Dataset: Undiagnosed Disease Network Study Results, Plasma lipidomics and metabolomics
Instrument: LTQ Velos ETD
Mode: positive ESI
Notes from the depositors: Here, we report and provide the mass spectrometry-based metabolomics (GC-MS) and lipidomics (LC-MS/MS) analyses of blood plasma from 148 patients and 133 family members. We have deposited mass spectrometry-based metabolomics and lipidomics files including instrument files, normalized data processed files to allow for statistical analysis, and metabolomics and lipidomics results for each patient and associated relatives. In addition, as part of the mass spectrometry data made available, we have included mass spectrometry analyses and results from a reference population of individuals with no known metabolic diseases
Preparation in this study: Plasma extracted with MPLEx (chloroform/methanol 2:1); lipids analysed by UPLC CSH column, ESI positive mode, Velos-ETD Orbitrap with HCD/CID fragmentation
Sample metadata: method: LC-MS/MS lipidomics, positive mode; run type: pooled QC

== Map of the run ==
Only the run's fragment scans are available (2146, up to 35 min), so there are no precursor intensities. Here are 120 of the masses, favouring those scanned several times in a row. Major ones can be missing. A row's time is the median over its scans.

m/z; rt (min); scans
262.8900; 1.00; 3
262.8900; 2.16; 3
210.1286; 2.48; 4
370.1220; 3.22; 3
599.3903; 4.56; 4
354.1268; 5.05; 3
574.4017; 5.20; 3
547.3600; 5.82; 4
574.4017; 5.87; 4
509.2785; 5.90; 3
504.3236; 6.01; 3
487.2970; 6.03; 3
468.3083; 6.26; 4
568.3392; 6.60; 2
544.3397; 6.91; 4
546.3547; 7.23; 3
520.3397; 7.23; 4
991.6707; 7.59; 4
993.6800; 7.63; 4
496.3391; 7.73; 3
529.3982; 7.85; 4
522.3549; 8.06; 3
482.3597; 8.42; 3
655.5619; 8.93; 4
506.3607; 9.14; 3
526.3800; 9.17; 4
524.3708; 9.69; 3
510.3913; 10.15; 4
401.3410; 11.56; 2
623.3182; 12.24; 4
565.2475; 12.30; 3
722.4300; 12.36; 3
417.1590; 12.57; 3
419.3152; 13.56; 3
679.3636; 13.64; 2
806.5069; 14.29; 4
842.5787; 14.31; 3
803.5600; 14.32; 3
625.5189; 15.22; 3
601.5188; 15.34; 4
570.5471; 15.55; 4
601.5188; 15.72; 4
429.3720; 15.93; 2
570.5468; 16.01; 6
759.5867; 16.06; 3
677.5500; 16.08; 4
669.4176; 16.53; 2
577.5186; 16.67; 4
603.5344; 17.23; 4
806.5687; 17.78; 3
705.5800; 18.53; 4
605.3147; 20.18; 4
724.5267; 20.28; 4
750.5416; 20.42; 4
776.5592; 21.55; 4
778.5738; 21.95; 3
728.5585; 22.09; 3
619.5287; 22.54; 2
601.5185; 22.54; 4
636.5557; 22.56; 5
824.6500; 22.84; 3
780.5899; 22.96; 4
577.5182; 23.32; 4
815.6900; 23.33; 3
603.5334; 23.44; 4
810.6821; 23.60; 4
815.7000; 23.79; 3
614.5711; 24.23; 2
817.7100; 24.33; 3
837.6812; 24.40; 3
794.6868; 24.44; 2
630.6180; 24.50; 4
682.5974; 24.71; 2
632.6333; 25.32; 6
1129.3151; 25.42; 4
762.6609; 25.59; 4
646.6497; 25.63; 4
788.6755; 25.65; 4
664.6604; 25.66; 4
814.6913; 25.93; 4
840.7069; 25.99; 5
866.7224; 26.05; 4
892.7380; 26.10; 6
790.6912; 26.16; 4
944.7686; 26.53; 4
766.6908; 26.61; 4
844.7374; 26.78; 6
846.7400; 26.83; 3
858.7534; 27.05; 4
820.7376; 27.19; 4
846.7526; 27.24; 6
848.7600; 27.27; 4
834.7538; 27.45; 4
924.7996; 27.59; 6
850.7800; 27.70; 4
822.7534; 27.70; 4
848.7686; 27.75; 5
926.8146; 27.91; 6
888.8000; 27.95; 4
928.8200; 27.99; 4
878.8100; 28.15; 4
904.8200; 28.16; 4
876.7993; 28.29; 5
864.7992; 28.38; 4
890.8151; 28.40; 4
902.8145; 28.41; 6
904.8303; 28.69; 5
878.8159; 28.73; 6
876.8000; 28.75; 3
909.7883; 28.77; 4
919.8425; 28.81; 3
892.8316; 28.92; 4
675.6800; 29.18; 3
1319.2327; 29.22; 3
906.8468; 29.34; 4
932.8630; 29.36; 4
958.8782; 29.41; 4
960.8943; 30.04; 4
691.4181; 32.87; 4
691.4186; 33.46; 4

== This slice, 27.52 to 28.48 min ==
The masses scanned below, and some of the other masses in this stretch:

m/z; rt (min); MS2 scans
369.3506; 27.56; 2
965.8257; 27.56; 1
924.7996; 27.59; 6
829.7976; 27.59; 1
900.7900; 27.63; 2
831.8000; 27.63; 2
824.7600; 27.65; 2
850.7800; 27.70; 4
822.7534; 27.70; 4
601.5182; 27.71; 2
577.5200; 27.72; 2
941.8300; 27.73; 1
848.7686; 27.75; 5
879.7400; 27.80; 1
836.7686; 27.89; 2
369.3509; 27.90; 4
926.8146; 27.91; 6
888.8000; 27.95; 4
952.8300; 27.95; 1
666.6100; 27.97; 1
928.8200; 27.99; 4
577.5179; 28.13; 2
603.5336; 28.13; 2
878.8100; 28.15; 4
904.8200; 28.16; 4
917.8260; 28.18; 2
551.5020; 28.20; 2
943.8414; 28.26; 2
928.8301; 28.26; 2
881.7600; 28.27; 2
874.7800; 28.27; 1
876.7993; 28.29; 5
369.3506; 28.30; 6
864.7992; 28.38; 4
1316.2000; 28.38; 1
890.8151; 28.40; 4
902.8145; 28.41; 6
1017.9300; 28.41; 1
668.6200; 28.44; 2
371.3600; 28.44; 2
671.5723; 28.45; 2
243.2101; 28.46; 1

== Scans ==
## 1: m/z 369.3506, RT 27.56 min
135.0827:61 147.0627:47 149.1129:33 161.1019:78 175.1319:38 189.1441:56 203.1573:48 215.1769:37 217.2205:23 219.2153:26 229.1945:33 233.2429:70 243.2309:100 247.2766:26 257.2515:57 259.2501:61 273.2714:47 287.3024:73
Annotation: Composition C27H45+; not identified further. This scan alone may not settle the call. Some main peaks are unassigned, so the spectrum may be mixed.

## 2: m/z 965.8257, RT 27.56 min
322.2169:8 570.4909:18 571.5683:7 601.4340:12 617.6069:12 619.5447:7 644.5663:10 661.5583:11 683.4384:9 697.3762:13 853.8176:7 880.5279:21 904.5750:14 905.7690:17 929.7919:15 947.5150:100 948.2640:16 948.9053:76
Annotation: Best ion formula, uncertain: C61H109N2O6+. Another ion of the same compound would help confirm this.

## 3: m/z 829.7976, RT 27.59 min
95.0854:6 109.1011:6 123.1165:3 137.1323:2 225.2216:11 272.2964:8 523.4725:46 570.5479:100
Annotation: Fragments with one fitting formula: 109.1011 C8H13+, 95.0854 C7H11+. Formula: undetermined. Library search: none.

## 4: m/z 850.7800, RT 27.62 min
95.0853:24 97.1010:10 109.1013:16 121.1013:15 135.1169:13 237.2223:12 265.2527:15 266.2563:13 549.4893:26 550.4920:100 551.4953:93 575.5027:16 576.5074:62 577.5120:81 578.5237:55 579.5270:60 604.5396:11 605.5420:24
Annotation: Best ion formula, uncertain: C53H102NO6+. The selected precursor is its M+2 isotope peak.

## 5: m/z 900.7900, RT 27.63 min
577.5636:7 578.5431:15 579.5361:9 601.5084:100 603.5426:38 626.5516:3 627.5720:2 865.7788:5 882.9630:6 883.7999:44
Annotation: Best ion formula, uncertain: C57H104NO6+. The selected precursor is its M+2 isotope peak.

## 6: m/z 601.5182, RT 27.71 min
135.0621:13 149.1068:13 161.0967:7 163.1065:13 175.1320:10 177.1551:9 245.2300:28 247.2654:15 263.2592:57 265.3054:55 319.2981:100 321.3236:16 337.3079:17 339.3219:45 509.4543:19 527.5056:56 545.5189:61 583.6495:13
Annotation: Best ion formula, uncertain: C39H69O4+. Some main peaks are unassigned, so the spectrum may be mixed.

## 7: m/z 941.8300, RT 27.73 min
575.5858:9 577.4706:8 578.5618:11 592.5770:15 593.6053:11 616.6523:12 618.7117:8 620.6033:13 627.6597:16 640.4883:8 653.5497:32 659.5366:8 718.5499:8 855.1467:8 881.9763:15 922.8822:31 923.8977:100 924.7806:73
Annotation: Best ion formula, uncertain: C59H109N2O6+. Another ion of the same compound would help confirm this.

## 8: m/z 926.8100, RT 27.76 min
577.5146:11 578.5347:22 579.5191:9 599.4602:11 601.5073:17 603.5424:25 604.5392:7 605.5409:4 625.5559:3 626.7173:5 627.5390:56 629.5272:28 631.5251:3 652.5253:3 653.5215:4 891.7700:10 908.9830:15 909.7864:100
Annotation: Composition C59H106NO6+; not identified further. The selected precursor is its M+2 isotope peak.

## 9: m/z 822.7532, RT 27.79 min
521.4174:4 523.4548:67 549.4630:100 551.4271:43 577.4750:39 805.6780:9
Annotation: Best ion formula, uncertain: C51H100NO6+. This scan alone may not settle the call. Some main peaks are unassigned, so the spectrum may be mixed.

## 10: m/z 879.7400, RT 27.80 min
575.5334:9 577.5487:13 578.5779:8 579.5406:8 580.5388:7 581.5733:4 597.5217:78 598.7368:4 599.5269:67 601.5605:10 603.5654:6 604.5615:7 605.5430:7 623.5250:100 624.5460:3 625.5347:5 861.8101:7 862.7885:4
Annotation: Best ion formula, uncertain: C55H100NaO6+. This scan alone may not settle the call.
Peaks: m/z 597.5217 C38H70NaO3+; m/z 599.5269 C36H71O6+

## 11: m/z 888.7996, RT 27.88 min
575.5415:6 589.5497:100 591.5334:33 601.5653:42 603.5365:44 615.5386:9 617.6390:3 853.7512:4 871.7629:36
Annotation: Best ion formula, uncertain: C56H106NO6+.

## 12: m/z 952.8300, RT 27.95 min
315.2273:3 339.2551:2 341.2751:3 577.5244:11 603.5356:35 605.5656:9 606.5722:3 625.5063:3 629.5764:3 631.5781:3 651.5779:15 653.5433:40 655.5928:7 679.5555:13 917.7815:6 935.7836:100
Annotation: Composition C61H110NO6+; not identified further. This scan alone may not settle the call.

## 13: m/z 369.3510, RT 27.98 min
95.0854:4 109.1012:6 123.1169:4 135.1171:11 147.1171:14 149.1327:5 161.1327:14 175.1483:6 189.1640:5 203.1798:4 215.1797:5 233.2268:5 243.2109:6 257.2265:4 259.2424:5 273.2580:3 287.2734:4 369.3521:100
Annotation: Composition C27H45+; not identified further. Class: Steroids and steroid derivatives.
Peaks: m/z 95.0854 C7H11+; m/z 109.1012 C8H13+; m/z 123.1169 C9H15+; m/z 135.1171 C10H15+; m/z 147.1171 C11H15+; m/z 149.1327 C11H17+; m/z 161.1327 C12H17+; m/z 175.1483 C13H19+; m/z 189.1640 C14H21+; m/z 203.1798 C15H23+; m/z 215.1797 C16H23+; m/z 233.2268 C17H29+; m/z 243.2109 C18H27+; m/z 257.2265 C19H29+; m/z 259.2424 C19H31+; m/z 273.2580 C20H33+ (C7H12 lost); m/z 287.2734 C21H35+ (C6H10 lost); m/z 369.3521 precursor

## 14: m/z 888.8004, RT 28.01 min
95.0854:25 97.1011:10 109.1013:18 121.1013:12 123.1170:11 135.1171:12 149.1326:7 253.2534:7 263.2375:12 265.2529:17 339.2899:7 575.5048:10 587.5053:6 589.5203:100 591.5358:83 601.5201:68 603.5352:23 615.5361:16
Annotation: triacylglycerol; TG 53:3; C56H102O6; [M+NH4]+. Sum composition; the individual chains are not resolved.
Peaks: m/z 95.0854 C7H11+; m/z 97.1011 C7H13+; m/z 109.1013 C8H13+; m/z 121.1013 C9H13+; m/z 123.1170 C9H15+; m/z 135.1171 C10H15+; m/z 149.1326 C11H17+; m/z 253.2534 C17H33O+; m/z 263.2375 C18H31O+; m/z 265.2529 C18H33O+; m/z 339.2899 C21H39O3+; m/z 575.5048 C37H67O4+; m/z 587.5053 C38H67O4+; m/z 589.5203 C38H69O4+; m/z 591.5358 C38H71O4+; m/z 601.5201 C39H69O4+; m/z 603.5352 C39H71O4+; m/z 615.5361 C40H71O4+

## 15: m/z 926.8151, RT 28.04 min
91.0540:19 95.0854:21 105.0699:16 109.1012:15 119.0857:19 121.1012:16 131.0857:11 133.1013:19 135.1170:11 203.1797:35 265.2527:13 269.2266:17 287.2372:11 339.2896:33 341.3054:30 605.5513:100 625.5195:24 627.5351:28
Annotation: Lipid: TG 56:5 (C59H104O6, [M+NH4]+). Sum composition; the individual chains are not resolved.
Peaks: m/z 91.0540 C7H7+; m/z 95.0854 C7H11+; m/z 105.0699 C8H9+; m/z 109.1012 C8H13+; m/z 119.0857 C9H11+; m/z 121.1012 C9H13+; m/z 131.0857 C10H11+; m/z 133.1013 C10H13+; m/z 135.1170 C10H15+; m/z 203.1797 C15H23+; m/z 265.2527 C18H33O+; m/z 269.2266 C20H29+; m/z 287.2372 C20H31O+; m/z 339.2896 C21H39O3+; m/z 341.3054 C21H41O3+; m/z 605.5513 C39H73O4+; m/z 625.5195 C41H69O4+; m/z 627.5351 C41H71O4+

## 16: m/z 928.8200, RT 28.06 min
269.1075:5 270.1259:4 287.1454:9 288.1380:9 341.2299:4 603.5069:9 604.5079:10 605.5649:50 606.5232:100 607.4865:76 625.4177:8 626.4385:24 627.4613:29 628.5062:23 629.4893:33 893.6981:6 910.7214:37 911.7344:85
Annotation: Best ion formula, uncertain: C59H108NO6+. The selected precursor is its M+2 isotope peak.

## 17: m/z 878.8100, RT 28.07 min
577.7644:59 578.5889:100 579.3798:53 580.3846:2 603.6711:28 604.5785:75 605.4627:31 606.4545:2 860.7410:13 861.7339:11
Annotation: Best ion formula, uncertain: C55H106NO6+. The selected precursor is its M+2 isotope peak.

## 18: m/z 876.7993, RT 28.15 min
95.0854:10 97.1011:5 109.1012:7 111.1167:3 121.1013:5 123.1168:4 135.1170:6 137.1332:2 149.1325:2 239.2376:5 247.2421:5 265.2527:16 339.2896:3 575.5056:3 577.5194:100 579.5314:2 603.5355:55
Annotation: triacylglycerol; TG 52:2; C55H102O6; [M+NH4]+.
Peaks: m/z 95.0854 C7H11+; m/z 97.1011 C7H13+; m/z 109.1012 C8H13+; m/z 121.1013 C9H13+; m/z 135.1170 C10H15+; m/z 239.2376 C16H31O+; m/z 247.2421 C18H31+; m/z 265.2527 C18H33O+; m/z 577.5194 C37H69O4+; m/z 603.5355 C39H71O4+

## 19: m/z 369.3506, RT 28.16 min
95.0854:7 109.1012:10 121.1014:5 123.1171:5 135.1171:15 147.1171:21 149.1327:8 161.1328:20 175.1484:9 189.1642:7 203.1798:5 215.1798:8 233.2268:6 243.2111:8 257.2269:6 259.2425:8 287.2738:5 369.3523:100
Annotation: Composition C27H45+; not identified further. Class: Steroids and steroid derivatives.
Peaks: m/z 95.0854 C7H11+; m/z 109.1012 C8H13+; m/z 121.1014 C9H13+; m/z 123.1171 C9H15+; m/z 135.1171 C10H15+; m/z 147.1171 C11H15+; m/z 149.1327 C11H17+; m/z 161.1328 C12H17+; m/z 175.1484 C13H19+; m/z 189.1642 C14H21+; m/z 203.1798 C15H23+; m/z 215.1798 C16H23+; m/z 233.2268 C17H29+; m/z 243.2111 C18H27+; m/z 257.2269 C19H29+; m/z 259.2425 C19H31+; m/z 287.2738 C21H35+ (C6H10 lost); m/z 369.3523 precursor

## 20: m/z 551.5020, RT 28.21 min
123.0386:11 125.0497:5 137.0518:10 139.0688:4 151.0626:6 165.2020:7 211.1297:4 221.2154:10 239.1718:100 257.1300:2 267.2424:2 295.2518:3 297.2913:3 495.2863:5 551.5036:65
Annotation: Composition C35H67O4+; not identified further. This scan alone may not settle the call. Some main peaks are unassigned, so the spectrum may be mixed.

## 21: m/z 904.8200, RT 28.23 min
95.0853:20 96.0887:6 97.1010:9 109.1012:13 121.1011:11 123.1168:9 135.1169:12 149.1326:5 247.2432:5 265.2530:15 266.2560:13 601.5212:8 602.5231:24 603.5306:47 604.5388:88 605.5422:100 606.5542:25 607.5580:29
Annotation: Composition C57H108NO6+; not identified further. The selected precursor is its M+2 isotope peak.

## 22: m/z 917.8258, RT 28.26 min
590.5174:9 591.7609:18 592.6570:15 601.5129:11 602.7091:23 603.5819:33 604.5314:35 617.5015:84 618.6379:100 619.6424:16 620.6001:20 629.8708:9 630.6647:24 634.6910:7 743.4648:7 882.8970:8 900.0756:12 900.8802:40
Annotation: Best ion formula, uncertain: C57H109N2O6+. Another ion of the same compound would help confirm this.

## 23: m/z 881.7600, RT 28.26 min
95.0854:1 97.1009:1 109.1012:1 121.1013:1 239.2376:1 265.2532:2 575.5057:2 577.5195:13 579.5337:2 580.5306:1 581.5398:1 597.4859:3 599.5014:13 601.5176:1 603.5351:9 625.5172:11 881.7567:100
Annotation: C55H102NaO6+; most likely C55H102O6 as [M+Na]+. No structure assigned. Class: Glycerolipids.
Peaks: m/z 95.0854 C7H11+; m/z 97.1009 C7H13+; m/z 109.1012 C8H13+; m/z 121.1013 C9H13+; m/z 239.2376 C16H31O+; m/z 265.2532 C18H33O+; m/z 575.5057 C37H67O4+; m/z 597.4859 C37H66NaO4+; m/z 625.5172 C39H70NaO4+; m/z 881.7567 precursor

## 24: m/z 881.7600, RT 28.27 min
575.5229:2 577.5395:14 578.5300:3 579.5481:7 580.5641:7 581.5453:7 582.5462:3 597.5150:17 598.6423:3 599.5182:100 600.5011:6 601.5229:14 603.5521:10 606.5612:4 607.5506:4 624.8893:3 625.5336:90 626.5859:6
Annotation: Composition C55H102NaO6+; not identified further. This scan alone may not settle the call.

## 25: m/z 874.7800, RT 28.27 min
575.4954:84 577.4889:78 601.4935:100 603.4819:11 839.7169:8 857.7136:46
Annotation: Best ion formula, uncertain: C55H104NO6+. Some main peaks are unassigned, so the spectrum may be mixed.

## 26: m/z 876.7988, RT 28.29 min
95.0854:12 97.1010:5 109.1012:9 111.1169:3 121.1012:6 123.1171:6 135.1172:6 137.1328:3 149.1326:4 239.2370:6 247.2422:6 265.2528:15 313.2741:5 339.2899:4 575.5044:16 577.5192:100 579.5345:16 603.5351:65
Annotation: [M+NH4]+ of TG 52:2, C55H102O6 (rule-based lipid annotation). Sum composition; the individual chains are not resolved.
Peaks: m/z 95.0854 C7H11+; m/z 97.1010 C7H13+; m/z 109.1012 C8H13+; m/z 121.1012 C9H13+; m/z 123.1171 C9H15+; m/z 135.1172 C10H15+; m/z 239.2370 C16H31O+; m/z 247.2422 C18H31+; m/z 265.2528 C18H33O+; m/z 313.2741 C19H37O3+; m/z 339.2899 C21H39O3+; m/z 575.5044 C37H67O4+; m/z 577.5192 C37H69O4+; m/z 579.5345 C37H71O4+; m/z 603.5351 C39H71O4+

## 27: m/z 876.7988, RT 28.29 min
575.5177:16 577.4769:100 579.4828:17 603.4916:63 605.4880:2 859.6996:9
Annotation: Best ion formula, uncertain: C55H106NO6+. This scan alone may not settle the call. Some main peaks are unassigned, so the spectrum may be mixed.

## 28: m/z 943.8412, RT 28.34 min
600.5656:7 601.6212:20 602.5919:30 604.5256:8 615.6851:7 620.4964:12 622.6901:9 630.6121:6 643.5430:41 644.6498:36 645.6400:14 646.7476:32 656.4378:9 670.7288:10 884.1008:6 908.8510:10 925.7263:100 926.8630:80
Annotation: Best ion formula, uncertain: C59H111N2O6+. Another ion of the same compound would help confirm this.

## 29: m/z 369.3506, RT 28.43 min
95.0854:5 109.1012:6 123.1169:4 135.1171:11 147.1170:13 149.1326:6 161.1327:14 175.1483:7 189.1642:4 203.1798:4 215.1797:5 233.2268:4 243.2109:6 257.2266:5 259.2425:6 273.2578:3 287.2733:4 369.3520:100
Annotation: Composition C27H45+; not identified further. Class: Steroids and steroid derivatives.
Peaks: m/z 95.0854 C7H11+; m/z 109.1012 C8H13+; m/z 123.1169 C9H15+; m/z 135.1171 C10H15+; m/z 147.1170 C11H15+; m/z 149.1326 C11H17+; m/z 161.1327 C12H17+; m/z 175.1483 C13H19+; m/z 189.1642 C14H21+; m/z 203.1798 C15H23+; m/z 215.1797 C16H23+; m/z 233.2268 C17H29+; m/z 243.2109 C18H27+; m/z 257.2266 C19H29+; m/z 259.2425 C19H31+; m/z 273.2578 C20H33+ (C7H12 lost); m/z 287.2733 C21H35+ (C6H10 lost); m/z 369.3520 precursor

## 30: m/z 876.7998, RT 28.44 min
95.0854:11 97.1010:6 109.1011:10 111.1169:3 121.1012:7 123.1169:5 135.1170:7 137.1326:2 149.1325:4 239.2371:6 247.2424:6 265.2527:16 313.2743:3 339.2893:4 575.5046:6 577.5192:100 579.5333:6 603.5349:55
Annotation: Level 3: TG 52:2 | C55H102O6 | [M+NH4]+.
Peaks: m/z 95.0854 C7H11+; m/z 97.1010 C7H13+; m/z 109.1011 C8H13+; m/z 121.1012 C9H13+; m/z 123.1169 C9H15+; m/z 135.1170 C10H15+; m/z 239.2371 C16H31O+; m/z 247.2424 C18H31+; m/z 265.2527 C18H33O+; m/z 575.5046 C37H67O4+; m/z 577.5192 C37H69O4+; m/z 579.5333 C37H71O4+; m/z 603.5349 C39H71O4+

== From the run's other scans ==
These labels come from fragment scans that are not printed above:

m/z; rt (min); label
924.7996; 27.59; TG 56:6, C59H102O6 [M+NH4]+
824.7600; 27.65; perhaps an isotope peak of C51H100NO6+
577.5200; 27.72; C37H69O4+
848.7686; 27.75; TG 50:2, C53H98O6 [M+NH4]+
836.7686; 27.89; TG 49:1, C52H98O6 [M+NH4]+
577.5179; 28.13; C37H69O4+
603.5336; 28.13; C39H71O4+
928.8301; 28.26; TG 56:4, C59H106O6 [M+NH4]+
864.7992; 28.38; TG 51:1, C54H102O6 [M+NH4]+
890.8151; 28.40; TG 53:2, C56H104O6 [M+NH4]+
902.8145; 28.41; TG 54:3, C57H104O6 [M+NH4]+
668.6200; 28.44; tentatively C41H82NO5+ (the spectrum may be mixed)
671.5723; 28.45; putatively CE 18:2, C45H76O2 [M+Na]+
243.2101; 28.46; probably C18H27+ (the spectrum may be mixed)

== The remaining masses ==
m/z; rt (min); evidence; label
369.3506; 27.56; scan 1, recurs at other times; probably C27H45+ (the spectrum may be mixed) (perhaps background, or a peak's tail)
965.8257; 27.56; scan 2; tentatively C61H109N2O6+
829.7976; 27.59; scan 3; unassigned
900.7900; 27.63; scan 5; perhaps an isotope peak of C57H104NO6+
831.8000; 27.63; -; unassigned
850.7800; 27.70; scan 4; perhaps an isotope peak of C53H102NO6+
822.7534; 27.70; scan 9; tentatively C51H100NO6+ (the spectrum may be mixed)
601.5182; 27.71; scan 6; tentatively C39H69O4+ (the spectrum may be mixed)
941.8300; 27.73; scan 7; tentatively C59H109N2O6+
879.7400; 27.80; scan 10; tentatively C55H100NaO6+
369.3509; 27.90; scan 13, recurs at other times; C27H45+ (perhaps background, or a peak's tail)
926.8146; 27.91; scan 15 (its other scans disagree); TG 56:5, C59H104O6 [M+NH4]+
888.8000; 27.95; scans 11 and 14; TG 53:3, C56H102O6 [M+NH4]+
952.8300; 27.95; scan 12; probably C61H110NO6+
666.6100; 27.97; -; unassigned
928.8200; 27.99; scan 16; perhaps an isotope peak of C59H108NO6+
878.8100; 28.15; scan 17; perhaps an isotope peak of C55H106NO6+
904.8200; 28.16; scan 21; perhaps an isotope peak of C57H108NO6+
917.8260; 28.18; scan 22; tentatively C57H109N2O6+
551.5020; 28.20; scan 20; probably C35H67O4+ (the spectrum may be mixed)
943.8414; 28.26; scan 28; tentatively C59H111N2O6+
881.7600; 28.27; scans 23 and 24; probably C55H102O6 [M+Na]+
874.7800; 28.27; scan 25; tentatively C55H104NO6+ (the spectrum may be mixed)
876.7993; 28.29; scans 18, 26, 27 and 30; TG 52:2, C55H102O6 [M+NH4]+
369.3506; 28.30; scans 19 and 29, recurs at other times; C27H45+ (perhaps background, or a peak's tail)
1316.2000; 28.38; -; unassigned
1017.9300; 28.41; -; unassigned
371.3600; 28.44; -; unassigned